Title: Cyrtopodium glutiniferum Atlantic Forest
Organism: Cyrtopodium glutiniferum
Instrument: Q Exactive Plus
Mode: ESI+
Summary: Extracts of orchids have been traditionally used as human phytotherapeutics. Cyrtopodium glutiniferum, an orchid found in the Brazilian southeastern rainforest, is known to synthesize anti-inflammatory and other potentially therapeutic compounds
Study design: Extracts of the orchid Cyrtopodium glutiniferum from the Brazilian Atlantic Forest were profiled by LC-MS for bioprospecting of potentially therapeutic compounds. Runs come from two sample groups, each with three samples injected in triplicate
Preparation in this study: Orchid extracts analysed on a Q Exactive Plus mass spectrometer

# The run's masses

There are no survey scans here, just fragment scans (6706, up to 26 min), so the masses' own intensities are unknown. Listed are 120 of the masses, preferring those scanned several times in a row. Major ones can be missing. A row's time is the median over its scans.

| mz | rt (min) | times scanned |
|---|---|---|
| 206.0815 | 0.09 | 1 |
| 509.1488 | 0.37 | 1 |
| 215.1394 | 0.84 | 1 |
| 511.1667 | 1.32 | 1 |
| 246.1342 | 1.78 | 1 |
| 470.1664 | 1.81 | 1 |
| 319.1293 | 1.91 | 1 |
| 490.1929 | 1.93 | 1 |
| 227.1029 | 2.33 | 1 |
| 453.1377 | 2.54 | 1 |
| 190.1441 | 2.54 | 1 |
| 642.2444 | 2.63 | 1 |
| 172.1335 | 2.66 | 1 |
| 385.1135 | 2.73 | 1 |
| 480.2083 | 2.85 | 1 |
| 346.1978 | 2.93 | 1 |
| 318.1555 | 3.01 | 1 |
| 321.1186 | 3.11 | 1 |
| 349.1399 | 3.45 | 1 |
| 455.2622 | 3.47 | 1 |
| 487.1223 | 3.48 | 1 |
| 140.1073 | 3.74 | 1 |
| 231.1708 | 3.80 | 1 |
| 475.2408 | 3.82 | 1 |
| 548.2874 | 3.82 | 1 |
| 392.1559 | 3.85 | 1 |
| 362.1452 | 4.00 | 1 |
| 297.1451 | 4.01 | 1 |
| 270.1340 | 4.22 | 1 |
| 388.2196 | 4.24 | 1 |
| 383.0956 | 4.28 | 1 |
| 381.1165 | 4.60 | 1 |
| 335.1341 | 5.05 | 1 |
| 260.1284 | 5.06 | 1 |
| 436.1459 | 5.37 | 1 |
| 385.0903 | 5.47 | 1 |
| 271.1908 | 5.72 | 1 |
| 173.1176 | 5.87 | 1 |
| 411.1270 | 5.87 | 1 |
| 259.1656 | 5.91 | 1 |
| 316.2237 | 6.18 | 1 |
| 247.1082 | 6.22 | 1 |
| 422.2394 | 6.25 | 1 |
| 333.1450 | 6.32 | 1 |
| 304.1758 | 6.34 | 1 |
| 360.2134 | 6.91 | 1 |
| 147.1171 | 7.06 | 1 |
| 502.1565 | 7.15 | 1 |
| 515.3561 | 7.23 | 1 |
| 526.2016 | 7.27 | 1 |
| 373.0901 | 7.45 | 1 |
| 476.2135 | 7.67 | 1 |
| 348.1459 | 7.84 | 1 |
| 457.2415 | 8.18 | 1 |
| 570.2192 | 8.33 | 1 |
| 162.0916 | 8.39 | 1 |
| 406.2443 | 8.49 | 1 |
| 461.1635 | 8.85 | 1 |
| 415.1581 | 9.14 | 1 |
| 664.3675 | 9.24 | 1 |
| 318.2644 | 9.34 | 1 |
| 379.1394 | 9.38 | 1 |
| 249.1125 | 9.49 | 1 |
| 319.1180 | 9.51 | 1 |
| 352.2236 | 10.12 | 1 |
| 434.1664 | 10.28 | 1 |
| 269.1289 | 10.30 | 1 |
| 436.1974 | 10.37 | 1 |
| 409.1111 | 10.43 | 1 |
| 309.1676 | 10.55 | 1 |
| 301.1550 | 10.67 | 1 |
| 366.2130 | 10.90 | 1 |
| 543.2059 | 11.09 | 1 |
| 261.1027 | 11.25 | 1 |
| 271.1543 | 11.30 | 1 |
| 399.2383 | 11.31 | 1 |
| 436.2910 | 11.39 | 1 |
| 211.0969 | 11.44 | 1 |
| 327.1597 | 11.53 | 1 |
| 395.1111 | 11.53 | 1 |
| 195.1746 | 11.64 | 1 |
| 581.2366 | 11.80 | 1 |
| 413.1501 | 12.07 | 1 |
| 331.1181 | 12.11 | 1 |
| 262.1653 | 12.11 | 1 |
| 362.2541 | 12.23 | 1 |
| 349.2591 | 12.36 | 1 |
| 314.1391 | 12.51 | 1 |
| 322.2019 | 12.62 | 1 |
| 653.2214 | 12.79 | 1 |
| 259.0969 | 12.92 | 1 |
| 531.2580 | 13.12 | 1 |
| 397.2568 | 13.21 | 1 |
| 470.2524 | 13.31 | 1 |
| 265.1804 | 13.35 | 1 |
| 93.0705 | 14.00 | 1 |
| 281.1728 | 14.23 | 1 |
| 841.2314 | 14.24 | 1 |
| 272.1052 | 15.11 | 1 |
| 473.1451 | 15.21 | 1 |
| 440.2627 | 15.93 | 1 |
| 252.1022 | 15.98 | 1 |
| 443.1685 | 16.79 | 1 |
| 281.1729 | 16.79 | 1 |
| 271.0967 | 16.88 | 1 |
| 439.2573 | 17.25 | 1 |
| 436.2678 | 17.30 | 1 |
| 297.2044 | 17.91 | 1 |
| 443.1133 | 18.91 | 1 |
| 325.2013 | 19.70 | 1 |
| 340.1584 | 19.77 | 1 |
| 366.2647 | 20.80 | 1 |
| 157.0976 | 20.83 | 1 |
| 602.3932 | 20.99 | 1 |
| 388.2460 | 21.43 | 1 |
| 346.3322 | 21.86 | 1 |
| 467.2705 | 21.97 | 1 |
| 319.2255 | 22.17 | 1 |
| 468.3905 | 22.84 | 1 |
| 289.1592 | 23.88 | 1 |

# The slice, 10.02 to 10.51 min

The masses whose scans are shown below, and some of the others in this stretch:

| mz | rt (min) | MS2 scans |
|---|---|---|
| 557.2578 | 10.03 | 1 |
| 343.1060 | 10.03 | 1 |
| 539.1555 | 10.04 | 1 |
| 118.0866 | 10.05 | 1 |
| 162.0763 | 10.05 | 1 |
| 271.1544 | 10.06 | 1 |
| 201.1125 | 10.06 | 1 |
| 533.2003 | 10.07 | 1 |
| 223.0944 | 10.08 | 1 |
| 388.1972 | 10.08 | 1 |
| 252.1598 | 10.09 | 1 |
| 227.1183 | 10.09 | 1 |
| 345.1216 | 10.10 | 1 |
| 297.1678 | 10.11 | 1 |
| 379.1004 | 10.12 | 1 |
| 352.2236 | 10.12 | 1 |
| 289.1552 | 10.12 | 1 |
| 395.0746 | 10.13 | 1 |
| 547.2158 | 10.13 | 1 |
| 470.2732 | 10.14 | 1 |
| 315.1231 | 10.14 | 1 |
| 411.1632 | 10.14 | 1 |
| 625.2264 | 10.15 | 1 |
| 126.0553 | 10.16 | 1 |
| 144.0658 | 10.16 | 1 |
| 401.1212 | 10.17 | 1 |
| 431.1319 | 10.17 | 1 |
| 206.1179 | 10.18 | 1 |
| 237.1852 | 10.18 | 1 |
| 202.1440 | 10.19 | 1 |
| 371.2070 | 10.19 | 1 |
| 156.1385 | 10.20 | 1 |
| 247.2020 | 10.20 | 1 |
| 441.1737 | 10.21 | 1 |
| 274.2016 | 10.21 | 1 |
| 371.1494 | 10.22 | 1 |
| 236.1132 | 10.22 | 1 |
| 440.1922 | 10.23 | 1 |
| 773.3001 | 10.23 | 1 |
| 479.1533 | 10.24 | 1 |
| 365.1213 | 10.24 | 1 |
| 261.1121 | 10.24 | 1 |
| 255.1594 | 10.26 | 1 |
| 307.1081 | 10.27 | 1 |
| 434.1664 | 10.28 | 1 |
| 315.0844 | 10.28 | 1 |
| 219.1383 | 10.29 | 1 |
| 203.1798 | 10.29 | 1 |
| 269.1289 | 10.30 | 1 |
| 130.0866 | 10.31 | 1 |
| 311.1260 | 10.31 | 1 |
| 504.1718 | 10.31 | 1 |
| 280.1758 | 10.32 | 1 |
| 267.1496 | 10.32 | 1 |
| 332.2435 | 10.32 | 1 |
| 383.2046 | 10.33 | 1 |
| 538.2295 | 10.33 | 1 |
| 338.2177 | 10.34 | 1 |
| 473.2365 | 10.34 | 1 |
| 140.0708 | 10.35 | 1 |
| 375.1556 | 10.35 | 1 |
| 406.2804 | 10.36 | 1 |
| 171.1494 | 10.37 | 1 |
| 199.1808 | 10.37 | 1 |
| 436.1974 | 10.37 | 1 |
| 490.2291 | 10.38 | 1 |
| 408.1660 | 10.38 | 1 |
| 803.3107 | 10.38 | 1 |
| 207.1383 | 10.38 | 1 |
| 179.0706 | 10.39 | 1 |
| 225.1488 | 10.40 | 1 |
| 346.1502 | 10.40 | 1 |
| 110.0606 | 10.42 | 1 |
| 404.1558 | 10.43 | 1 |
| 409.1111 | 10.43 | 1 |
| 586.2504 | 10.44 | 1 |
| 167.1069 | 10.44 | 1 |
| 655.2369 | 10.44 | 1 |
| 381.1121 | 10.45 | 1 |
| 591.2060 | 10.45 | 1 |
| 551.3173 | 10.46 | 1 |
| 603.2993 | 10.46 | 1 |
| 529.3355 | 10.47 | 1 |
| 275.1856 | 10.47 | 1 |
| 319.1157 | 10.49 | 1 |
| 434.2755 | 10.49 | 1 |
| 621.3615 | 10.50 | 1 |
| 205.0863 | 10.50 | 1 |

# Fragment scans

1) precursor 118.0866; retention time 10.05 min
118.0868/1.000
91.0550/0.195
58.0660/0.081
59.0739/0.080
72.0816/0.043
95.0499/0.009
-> Neutral losses: CH2O2 to 72.0816, C2H4O2 to 58.0660. Assigned ions: 72.0816 C4H10N+, 58.0660 C3H8N+. Ion formula C5H12NO2+; adduct and structure open. Confidence 1.00.

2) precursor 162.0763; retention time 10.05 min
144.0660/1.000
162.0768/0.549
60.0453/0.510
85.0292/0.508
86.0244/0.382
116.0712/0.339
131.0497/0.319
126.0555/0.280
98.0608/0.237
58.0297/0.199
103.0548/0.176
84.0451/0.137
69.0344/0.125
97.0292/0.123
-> Fragments: 144.0660 C6H10NO3+, 126.0555 C6H8NO2+, 116.0712 C5H10NO2+, 86.0244 C3H4NO2+, 85.0292 C4H5O2+, 60.0453 C2H6NO+. Ion formula C6H12NO4+; adduct and structure open. Confidence 1.00.
Structure candidates, most likely first: 2-amino-3,4,5,6-tetrahydroxyhexanal, NC(C=O)C(O)C(O)C(O)CO as [M+H-H2O]+ 11% | Glucosamine, NC1C(O)OC(CO)C(O)C1O as [M+H-H2O]+ 5% | 3-amino-2,3-dideoxy-scyllo-inosose, NC1CC(=O)C(O)C(O)C1O as [M+H]+ 3% | not listed 81%

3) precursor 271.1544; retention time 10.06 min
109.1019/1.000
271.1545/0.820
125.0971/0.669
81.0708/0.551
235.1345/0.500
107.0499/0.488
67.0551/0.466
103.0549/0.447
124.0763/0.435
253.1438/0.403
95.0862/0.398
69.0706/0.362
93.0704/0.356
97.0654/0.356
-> Assigned product ions: 125.0971 C8H13O+, 109.1019 C8H13+. Likely formula C14H22O5 ([M+H]+, ion C14H23O5+). Confidence 0.83.

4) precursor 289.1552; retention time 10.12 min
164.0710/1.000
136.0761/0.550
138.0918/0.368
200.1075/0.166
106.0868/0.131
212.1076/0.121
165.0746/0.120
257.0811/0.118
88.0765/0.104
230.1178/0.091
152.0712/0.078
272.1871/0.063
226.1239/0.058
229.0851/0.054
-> Fragment formulas: 164.0710 C9H10NO2+, 136.0761 C8H10NO+. Ion formula C16H21N2O3+; adduct and structure open. Confidence 1.00.

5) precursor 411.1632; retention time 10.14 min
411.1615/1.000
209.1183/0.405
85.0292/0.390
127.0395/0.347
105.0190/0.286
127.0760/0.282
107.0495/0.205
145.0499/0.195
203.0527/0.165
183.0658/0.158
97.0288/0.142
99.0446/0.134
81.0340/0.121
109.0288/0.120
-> By mass alone: 127.0760 C7H11O2+, 127.0395 C6H7O3+, 107.0495 C7H7O+, 105.0190 C3H5O4+, 85.0292 C4H5O2+. Ranked ion formulas (unconfirmed): C18H28NaO9+, score 0.32.

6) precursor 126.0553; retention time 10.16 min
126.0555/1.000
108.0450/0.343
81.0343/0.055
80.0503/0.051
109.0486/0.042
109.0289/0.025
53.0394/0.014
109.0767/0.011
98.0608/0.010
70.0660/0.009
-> Assigned ions: 108.0450 C6H6NO+, 81.0343 C5H5O+, 80.0503 C5H6N+. Ion formula C6H8NO2+; adduct and structure open. Confidence 1.00.

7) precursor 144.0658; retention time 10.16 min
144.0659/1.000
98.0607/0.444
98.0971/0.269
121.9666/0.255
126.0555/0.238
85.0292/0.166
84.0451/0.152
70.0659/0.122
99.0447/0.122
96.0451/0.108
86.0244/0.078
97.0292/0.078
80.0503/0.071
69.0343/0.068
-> Assigned product ions: 126.0555 C6H8NO2+, 99.0447 C5H7O2+, 98.0607 C5H8NO+, 85.0292 C4H5O2+, 84.0451 C4H6NO+, 70.0659 C4H8N+. Ion formula C6H10NO3+; adduct and structure open. Confidence 1.00.

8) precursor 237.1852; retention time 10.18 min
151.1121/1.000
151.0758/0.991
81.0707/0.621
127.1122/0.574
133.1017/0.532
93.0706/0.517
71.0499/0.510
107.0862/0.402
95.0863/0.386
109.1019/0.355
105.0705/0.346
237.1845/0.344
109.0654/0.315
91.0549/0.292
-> Fragments: 151.1121 C10H15O+, 151.0758 C9H11O2+, 127.1122 C8H15O+, 81.0707 C6H9+. Ion formula C15H25O2+; adduct and structure open. Confidence 1.00.

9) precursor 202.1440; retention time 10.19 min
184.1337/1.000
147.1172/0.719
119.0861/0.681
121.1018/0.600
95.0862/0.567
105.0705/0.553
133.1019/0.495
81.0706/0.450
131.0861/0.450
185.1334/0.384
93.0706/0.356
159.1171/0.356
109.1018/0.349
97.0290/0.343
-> Fragment formulas: 184.1337 C10H18NO2+, 121.1018 C9H13+, 119.0861 C9H11+, 95.0862 C7H11+. Ion formula C10H20NO3+; adduct and structure open. Confidence 1.00.

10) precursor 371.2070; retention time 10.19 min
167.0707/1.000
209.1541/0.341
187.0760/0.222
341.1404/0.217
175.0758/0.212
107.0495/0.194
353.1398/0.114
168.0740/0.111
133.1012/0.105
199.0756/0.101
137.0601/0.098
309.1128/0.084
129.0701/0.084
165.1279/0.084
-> Neutral losses: C6H10O5 to 209.1541. Assigned ions: 209.1541 C13H21O2+, 187.0760 C12H11O2+, 167.0707 C9H11O3+. Best ion formula, uncertain: C19H31O7+. Confidence 0.59.

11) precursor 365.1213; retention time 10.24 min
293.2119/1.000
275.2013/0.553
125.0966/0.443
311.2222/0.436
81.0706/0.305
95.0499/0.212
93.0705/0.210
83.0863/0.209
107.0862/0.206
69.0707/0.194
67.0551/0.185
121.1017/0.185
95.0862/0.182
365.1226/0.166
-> By mass alone: 125.0966 C8H13O+, 95.0499 C6H7O+, 93.0705 C7H9+, 83.0863 C6H11+, 81.0706 C6H9+.

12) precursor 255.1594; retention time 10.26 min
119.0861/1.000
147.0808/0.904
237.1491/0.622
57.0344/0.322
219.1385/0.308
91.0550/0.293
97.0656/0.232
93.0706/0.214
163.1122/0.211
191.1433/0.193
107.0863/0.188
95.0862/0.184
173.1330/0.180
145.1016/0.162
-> Assigned product ions: 237.1491 C14H21O3+, 119.0861 C9H11+. Ion formula C14H23O4+; adduct and structure open. Confidence 1.00.

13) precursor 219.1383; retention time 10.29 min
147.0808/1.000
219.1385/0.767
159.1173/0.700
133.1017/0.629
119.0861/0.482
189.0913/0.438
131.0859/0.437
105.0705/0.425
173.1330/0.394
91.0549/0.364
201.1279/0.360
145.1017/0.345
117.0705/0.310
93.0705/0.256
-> Fragment formulas: 189.0913 C12H13O2+, 159.1173 C12H15+, 147.0808 C10H11O+, 133.1017 C10H13+, 131.0859 C10H11+, 119.0861 C9H11+. Ion formula C14H19O2+; adduct and structure open. Confidence 1.00.

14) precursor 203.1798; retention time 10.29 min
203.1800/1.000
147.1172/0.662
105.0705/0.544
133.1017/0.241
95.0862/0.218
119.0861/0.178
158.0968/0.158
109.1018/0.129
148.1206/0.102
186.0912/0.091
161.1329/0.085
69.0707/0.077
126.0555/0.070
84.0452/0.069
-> Fragment formulas: 147.1172 C11H15+, 133.1017 C10H13+, 105.0705 C8H9+. Ion formula C15H23+; adduct and structure open. Confidence 1.00.

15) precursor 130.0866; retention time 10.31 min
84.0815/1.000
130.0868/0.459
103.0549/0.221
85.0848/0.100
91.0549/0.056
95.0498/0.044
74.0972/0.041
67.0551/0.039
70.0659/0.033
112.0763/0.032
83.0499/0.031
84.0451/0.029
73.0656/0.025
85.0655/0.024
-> Assigned product ions: 95.0498 C6H7O+, 84.0815 C5H10N+, 74.0972 C4H12N+. Likely formula C6H11NO2 ([M+H]+, ion C6H12NO2+). Confidence 0.91.

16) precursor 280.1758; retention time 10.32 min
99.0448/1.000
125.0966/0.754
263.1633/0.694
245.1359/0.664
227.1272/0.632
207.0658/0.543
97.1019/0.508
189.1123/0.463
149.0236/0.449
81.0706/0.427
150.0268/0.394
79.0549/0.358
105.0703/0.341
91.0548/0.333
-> Assigned product ions: 189.1123 C9H17O4+, 125.0966 C8H13O+, 99.0448 C5H7O2+, 97.1019 C7H13+. Ion formula C12H26NO6+; adduct and structure open. Confidence 0.99.

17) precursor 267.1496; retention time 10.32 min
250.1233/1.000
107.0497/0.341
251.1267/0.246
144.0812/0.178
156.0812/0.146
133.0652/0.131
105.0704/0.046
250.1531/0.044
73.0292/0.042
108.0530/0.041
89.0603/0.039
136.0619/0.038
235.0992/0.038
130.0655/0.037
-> Assigned product ions: 250.1233 C17H16NO+, 107.0497 C7H7O+. Ion formula C17H19N2O+; adduct and structure open. Confidence 1.00. Class: Indoles and derivatives.

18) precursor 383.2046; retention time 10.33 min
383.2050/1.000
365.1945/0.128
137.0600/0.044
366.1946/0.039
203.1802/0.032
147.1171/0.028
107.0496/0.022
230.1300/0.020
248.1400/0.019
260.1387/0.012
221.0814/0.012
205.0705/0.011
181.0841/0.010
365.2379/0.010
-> Peaks explained: 365.1945 C18H30NaO6+, 203.1802 C15H23+, 137.0600 C8H9O2+. Likely formula C18H32O7 ([M+Na]+, ion C18H32NaO7+). Confidence 0.95.

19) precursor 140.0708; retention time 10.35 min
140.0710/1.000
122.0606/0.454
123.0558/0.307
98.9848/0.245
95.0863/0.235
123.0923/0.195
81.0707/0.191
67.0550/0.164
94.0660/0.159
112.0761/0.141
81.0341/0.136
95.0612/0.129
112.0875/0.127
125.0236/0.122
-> Peaks explained: 122.0606 C7H8NO+, 94.0660 C6H8N+, 81.0707 C6H9+, 67.0550 C5H7+. Ion formula C7H10NO2+; adduct and structure open. Confidence 0.99.

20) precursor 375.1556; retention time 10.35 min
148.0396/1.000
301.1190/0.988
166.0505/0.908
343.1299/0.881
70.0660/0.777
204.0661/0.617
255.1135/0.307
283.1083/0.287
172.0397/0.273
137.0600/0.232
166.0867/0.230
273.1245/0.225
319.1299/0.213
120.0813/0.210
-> Peaks explained: 301.1190 C16H17N2O4+, 166.0505 C8H8NO3+, 148.0396 C8H6NO2+. Likely formula C19H22N2O6 ([M+H]+, ion C19H23N2O6+). Confidence 0.82.

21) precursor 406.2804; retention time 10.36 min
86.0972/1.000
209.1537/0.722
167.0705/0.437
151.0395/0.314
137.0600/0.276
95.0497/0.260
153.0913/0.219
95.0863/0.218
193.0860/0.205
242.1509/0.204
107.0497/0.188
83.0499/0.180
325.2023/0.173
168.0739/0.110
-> Fragment formulas: 167.0705 C9H11O3+, 151.0395 C8H7O3+, 86.0972 C5H12N+. Best ion formula, uncertain: C20H40NO7+. Confidence 0.51.

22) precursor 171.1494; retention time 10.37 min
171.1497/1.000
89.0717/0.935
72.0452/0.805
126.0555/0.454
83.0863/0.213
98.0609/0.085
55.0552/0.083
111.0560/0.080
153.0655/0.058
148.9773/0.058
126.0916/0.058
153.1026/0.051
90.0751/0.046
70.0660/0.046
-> Fragment formulas: 89.0717 C3H9N2O+, 72.0452 C3H6NO+. Likely formula C9H18N2O ([M+H]+, ion C9H19N2O+). Confidence 0.95.
Structure candidates for C9H18N2O [M+H]+, most likely first: 3-Cyclohexyl-1,1-dimethylurea, CN(C)C(=O)NC1CCCCC1 20% | not listed 80%

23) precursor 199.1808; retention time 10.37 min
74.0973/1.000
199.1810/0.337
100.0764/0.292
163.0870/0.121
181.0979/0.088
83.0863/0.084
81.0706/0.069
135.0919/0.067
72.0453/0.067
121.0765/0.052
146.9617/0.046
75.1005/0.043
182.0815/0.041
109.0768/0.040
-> Peaks explained: 100.0764 C5H10NO+, 83.0863 C6H11+, 74.0973 C4H12N+. Likely formula C11H22N2O ([M+H]+, ion C11H23N2O+). Confidence 0.97.
Structure candidates for C11H22N2O [M+H]+, most likely first: 3-cyclohexyl-1,1-diethylurea, CCN(CC)C(=O)NC1CCCCC1 17% | 3-(cyclopentylmethyl)-1,1-diethylurea, CCN(CC)C(=O)NCC1CCCC1 5% | not listed 78%

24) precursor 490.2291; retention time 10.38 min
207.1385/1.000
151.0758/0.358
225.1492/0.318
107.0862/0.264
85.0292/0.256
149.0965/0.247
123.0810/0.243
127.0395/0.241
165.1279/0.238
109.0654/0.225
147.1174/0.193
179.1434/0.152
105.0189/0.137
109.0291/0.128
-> Peaks explained: 225.1492 C13H21O3+, 207.1385 C13H19O2+, 151.0758 C9H11O2+, 149.0965 C10H13O+, 107.0862 C8H11+, 85.0292 C4H5O2+. Likely formula C22H32O11 ([M+NH4]+, ion C22H36NO11+). Confidence 0.98.

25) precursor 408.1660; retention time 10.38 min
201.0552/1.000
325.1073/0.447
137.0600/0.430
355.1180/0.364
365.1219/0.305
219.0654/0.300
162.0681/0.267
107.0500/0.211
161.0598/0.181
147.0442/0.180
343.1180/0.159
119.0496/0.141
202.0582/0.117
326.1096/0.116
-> Assigned ions: 201.0552 C12H9O3+, 137.0600 C8H9O2+. Likely formula C20H22O8 ([M+NH4]+, ion C20H26NO8+). Confidence 0.99.

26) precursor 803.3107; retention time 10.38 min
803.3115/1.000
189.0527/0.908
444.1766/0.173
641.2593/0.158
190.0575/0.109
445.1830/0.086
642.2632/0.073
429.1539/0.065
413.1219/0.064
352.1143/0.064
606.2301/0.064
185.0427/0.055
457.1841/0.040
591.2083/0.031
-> Fragments: 641.2593 C32H42NaO12+, 429.1539 C21H26NaO8+, 189.0527 C9H10NaO3+. Likely formula C38H52O17 ([M+Na]+, ion C38H52NaO17+). Confidence 0.98.
Structure candidates for C38H52O17 [M+Na]+, most likely first: COc1cc(C(O)C(CO)Oc2c(OC)cc(CC(CO)C(CO)Cc3cc(OC)c(OC4OC(CO)C(O)C(O)C4O)c(OC)c3)cc2OC)ccc1O (in silico) 14% | not listed 86%

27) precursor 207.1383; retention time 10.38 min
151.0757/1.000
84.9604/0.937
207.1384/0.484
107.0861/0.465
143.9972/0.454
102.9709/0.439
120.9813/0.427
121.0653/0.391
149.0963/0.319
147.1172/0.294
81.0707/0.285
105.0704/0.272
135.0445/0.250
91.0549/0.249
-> Assigned ions: 151.0757 C9H11O2+, 107.0861 C8H11+. Ion formula C13H19O2+; adduct and structure open. Confidence 0.99.
Structure candidates for C13H18O2 [M+H]+, most likely first: CC1=CCC2(O1)C(C)=CC(=O)CC2(C)C 24% | CC1=CC2=CCC(C)(C)C2(O)CC(=O)C1 5% | not listed 71%

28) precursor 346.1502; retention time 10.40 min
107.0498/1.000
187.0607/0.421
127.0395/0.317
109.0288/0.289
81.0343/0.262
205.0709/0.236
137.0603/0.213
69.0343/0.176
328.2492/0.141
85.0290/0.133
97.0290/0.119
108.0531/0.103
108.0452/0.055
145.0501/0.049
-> Fragments: 205.0709 C8H13O6+, 187.0607 C8H11O5+, 127.0395 C6H7O3+, 109.0288 C6H5O2+, 107.0498 C7H7O+, 81.0343 C5H5O+. Likely formula C15H20O8 ([M+NH4]+, ion C15H24NO8+). Confidence 0.99.
Structure candidates for C15H20O8 [M+NH4]+, most likely first: Salicin, 6'-acetate, CC(=O)OCC1OC(Oc2ccccc2CO)C(O)C(O)C1O 43% | 6'-O-acetyl-isohomoarbutin, CC(=O)OCC1OC(Oc2ccc(O)cc2C)C(O)C(O)C1O 4% | not listed 53%

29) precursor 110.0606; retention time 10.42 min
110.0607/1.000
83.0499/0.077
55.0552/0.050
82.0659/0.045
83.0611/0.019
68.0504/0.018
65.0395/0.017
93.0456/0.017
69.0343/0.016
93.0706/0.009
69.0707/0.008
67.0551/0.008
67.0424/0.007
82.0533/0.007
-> Fragments: 83.0499 C5H7O+, 82.0659 C5H8N+, 69.0343 C4H5O+, 68.0504 C4H6N+, 65.0395 C5H5+, 55.0552 C4H7+. Ion formula C6H8NO+; adduct and structure open. Confidence 0.95.

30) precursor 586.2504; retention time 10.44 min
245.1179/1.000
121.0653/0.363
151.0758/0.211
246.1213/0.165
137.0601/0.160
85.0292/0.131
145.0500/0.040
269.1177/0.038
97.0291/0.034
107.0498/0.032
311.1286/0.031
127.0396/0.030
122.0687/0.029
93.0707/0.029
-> Fragment formulas: 245.1179 C15H17O3+, 151.0758 C9H11O2+, 145.0500 C6H9O4+, 137.0601 C8H9O2+, 121.0653 C8H9O+, 85.0292 C4H5O2+. Likely formula C27H36O13 ([M+NH4]+, ion C27H40NO13+). Confidence 1.00. Class: Stilbenes.

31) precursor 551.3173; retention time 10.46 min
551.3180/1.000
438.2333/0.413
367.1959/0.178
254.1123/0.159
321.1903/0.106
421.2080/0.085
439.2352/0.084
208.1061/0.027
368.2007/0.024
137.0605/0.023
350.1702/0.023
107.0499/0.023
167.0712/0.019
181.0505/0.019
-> Likely formula C24H44N6O7 ([M+Na]+, ion C24H44N6NaO7+). Confidence 0.92. Class: Carboxylic acids and derivatives. This ion alone may not settle the call.

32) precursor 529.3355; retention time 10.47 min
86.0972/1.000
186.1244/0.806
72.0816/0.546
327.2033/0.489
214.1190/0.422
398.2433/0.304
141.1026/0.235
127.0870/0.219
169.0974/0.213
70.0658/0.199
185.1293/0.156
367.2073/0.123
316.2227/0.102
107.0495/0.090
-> Comes out with scan 31, and the two masses fit one molecule, C24H44N6O7, as [M+Na]+ there and [M+H]+ here. So this ion is probably C24H45N6O7+.

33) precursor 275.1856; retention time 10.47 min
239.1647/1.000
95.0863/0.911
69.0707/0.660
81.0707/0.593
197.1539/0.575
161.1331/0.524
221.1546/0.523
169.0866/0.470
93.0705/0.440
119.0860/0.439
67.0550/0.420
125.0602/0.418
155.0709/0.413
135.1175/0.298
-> Fragments: 239.1647 C14H23O3+, 197.1539 C12H21O2+, 161.1331 C12H17+, 95.0863 C7H11+, 81.0707 C6H9+, 69.0707 C5H9+. Likely formula C14H26O5 ([M+H]+, ion C14H27O5+). Confidence 0.84.

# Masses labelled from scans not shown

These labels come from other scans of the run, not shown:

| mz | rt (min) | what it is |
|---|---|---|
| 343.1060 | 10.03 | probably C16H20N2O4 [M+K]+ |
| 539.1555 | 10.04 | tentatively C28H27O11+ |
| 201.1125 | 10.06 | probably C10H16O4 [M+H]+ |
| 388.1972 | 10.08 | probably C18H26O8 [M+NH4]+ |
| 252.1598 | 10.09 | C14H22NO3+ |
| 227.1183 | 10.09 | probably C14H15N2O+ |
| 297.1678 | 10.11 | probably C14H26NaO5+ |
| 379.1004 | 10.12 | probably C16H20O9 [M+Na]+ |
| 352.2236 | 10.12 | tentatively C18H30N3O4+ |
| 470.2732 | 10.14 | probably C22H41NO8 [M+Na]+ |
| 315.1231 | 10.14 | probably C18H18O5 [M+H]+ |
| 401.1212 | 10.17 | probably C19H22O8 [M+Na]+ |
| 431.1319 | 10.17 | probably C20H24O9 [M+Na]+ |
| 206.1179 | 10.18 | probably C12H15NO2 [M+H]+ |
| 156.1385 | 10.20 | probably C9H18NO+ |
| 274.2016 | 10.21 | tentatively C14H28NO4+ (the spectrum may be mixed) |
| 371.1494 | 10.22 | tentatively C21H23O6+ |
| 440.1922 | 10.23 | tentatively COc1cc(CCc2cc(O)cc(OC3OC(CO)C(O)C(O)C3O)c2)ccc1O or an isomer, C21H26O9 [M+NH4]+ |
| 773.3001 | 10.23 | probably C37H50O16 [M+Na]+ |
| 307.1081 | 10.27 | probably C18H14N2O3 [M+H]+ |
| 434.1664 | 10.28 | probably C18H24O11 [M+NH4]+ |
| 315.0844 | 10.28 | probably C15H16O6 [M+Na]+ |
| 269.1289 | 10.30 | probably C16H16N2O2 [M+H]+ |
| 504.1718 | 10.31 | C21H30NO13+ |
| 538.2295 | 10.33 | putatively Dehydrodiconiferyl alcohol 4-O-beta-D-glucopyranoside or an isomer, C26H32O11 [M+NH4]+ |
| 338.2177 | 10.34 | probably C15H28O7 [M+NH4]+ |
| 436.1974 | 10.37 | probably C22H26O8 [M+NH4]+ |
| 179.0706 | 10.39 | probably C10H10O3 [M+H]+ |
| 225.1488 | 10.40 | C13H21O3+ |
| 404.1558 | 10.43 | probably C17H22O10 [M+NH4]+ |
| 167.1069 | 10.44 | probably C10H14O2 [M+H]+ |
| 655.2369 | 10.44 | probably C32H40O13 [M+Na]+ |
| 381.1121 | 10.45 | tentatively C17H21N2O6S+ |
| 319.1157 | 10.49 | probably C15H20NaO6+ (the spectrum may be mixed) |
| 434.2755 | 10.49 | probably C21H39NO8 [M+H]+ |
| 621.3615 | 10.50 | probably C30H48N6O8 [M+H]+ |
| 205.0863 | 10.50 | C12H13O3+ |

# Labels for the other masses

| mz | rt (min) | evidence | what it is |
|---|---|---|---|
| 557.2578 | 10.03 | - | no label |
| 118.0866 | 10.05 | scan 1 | C5H12NO2+ |
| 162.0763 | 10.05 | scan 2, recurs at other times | C6H12NO4+ (perhaps background, or a peak's tail) |
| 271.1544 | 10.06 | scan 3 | probably C14H22O5 [M+H]+ |
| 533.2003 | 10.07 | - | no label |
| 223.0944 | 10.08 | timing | probably [M+Na]+ of the molecule that gives 201.1125 (C10H16O4) |
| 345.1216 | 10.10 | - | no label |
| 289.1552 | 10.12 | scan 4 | C16H21N2O3+ |
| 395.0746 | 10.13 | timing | probably [M+K]+ of the molecule that gives 379.1004 (C16H20O9) |
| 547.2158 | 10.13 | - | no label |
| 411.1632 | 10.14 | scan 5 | no label |
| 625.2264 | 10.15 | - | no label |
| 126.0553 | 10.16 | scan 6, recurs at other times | C6H8NO2+ (perhaps background, or a peak's tail) |
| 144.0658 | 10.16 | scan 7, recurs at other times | C6H10NO3+ (perhaps background, or a peak's tail) |
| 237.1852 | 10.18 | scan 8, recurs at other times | C15H25O2+ (perhaps background, or a peak's tail) |
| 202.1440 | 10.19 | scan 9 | C10H20NO3+ |
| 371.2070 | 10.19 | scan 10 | tentatively C19H31O7+ |
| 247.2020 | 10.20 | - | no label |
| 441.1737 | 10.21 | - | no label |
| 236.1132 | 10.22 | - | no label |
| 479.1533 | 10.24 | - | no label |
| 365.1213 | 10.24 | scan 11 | no label |
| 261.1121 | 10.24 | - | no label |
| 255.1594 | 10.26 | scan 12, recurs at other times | C14H23O4+ (perhaps background, or a peak's tail) |
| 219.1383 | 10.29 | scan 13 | C14H19O2+ |
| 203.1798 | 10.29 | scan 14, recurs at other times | C15H23+ (perhaps background, or a peak's tail) |
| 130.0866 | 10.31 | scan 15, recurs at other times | probably C6H11NO2 [M+H]+ (perhaps background, or a peak's tail) |
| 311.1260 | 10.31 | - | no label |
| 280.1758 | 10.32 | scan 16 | C12H26NO6+ |
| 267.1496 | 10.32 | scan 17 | C17H19N2O+ |
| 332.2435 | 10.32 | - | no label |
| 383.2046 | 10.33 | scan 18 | probably C18H32O7 [M+Na]+ |
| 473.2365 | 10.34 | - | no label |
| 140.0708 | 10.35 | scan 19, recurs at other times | C7H10NO2+ (perhaps background, or a peak's tail) |
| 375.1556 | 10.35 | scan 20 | probably C19H22N2O6 [M+H]+ |
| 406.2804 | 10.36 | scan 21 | tentatively C20H40NO7+ |
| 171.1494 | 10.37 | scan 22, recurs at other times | probably C9H18N2O [M+H]+ (perhaps background, or a peak's tail) |
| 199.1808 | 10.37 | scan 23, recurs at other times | probably C11H22N2O [M+H]+ (perhaps background, or a peak's tail) |
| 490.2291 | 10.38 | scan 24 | probably C22H32O11 [M+NH4]+ |
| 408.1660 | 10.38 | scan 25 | probably C20H22O8 [M+NH4]+ |
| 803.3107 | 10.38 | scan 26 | probably C38H52O17 [M+Na]+ |
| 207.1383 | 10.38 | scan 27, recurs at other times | C13H19O2+ (perhaps background, or a peak's tail) |
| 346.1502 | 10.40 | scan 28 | probably C15H20O8 [M+NH4]+ |
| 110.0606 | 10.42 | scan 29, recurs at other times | C6H8NO+ (perhaps background, or a peak's tail) |
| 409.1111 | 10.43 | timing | probably [M+Na]+ of the molecule that gives 404.1558 (C17H22O10) |
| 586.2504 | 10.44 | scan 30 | probably C27H36O13 [M+NH4]+ |
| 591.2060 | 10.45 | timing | probably [M+Na]+ of the molecule that gives 586.2504 (C27H36O13) |
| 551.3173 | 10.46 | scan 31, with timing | probably [M+Na]+ of the molecule that gives 529.3355 (C24H44N6O7) |
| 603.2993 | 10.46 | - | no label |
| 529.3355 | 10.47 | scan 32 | probably C24H44N6O7 [M+H]+ |
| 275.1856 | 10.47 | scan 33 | probably C14H26O5 [M+H]+ |

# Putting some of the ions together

- At 10.06 min, 2 masses probably come from one molecule, C10H16O4: 201.1125 [M+H]+ and 223.0944 [M+Na]+.
- At 10.12 min, 2 masses probably come from one molecule, C16H20O9: 379.1004 [M+Na]+ and 395.0746 [M+K]+.
- At 10.43 min, 2 masses probably come from one molecule, C17H22O10: 404.1558 [M+NH4]+ and 409.1111 [M+Na]+.
- At 10.44 min, 2 masses probably come from one molecule, C27H36O13: 586.2504 [M+NH4]+ and 591.2060 [M+Na]+.
- At 10.47 min, 2 masses probably come from one molecule, C24H44N6O7: 529.3355 [M+H]+ and 551.3173 [M+Na]+.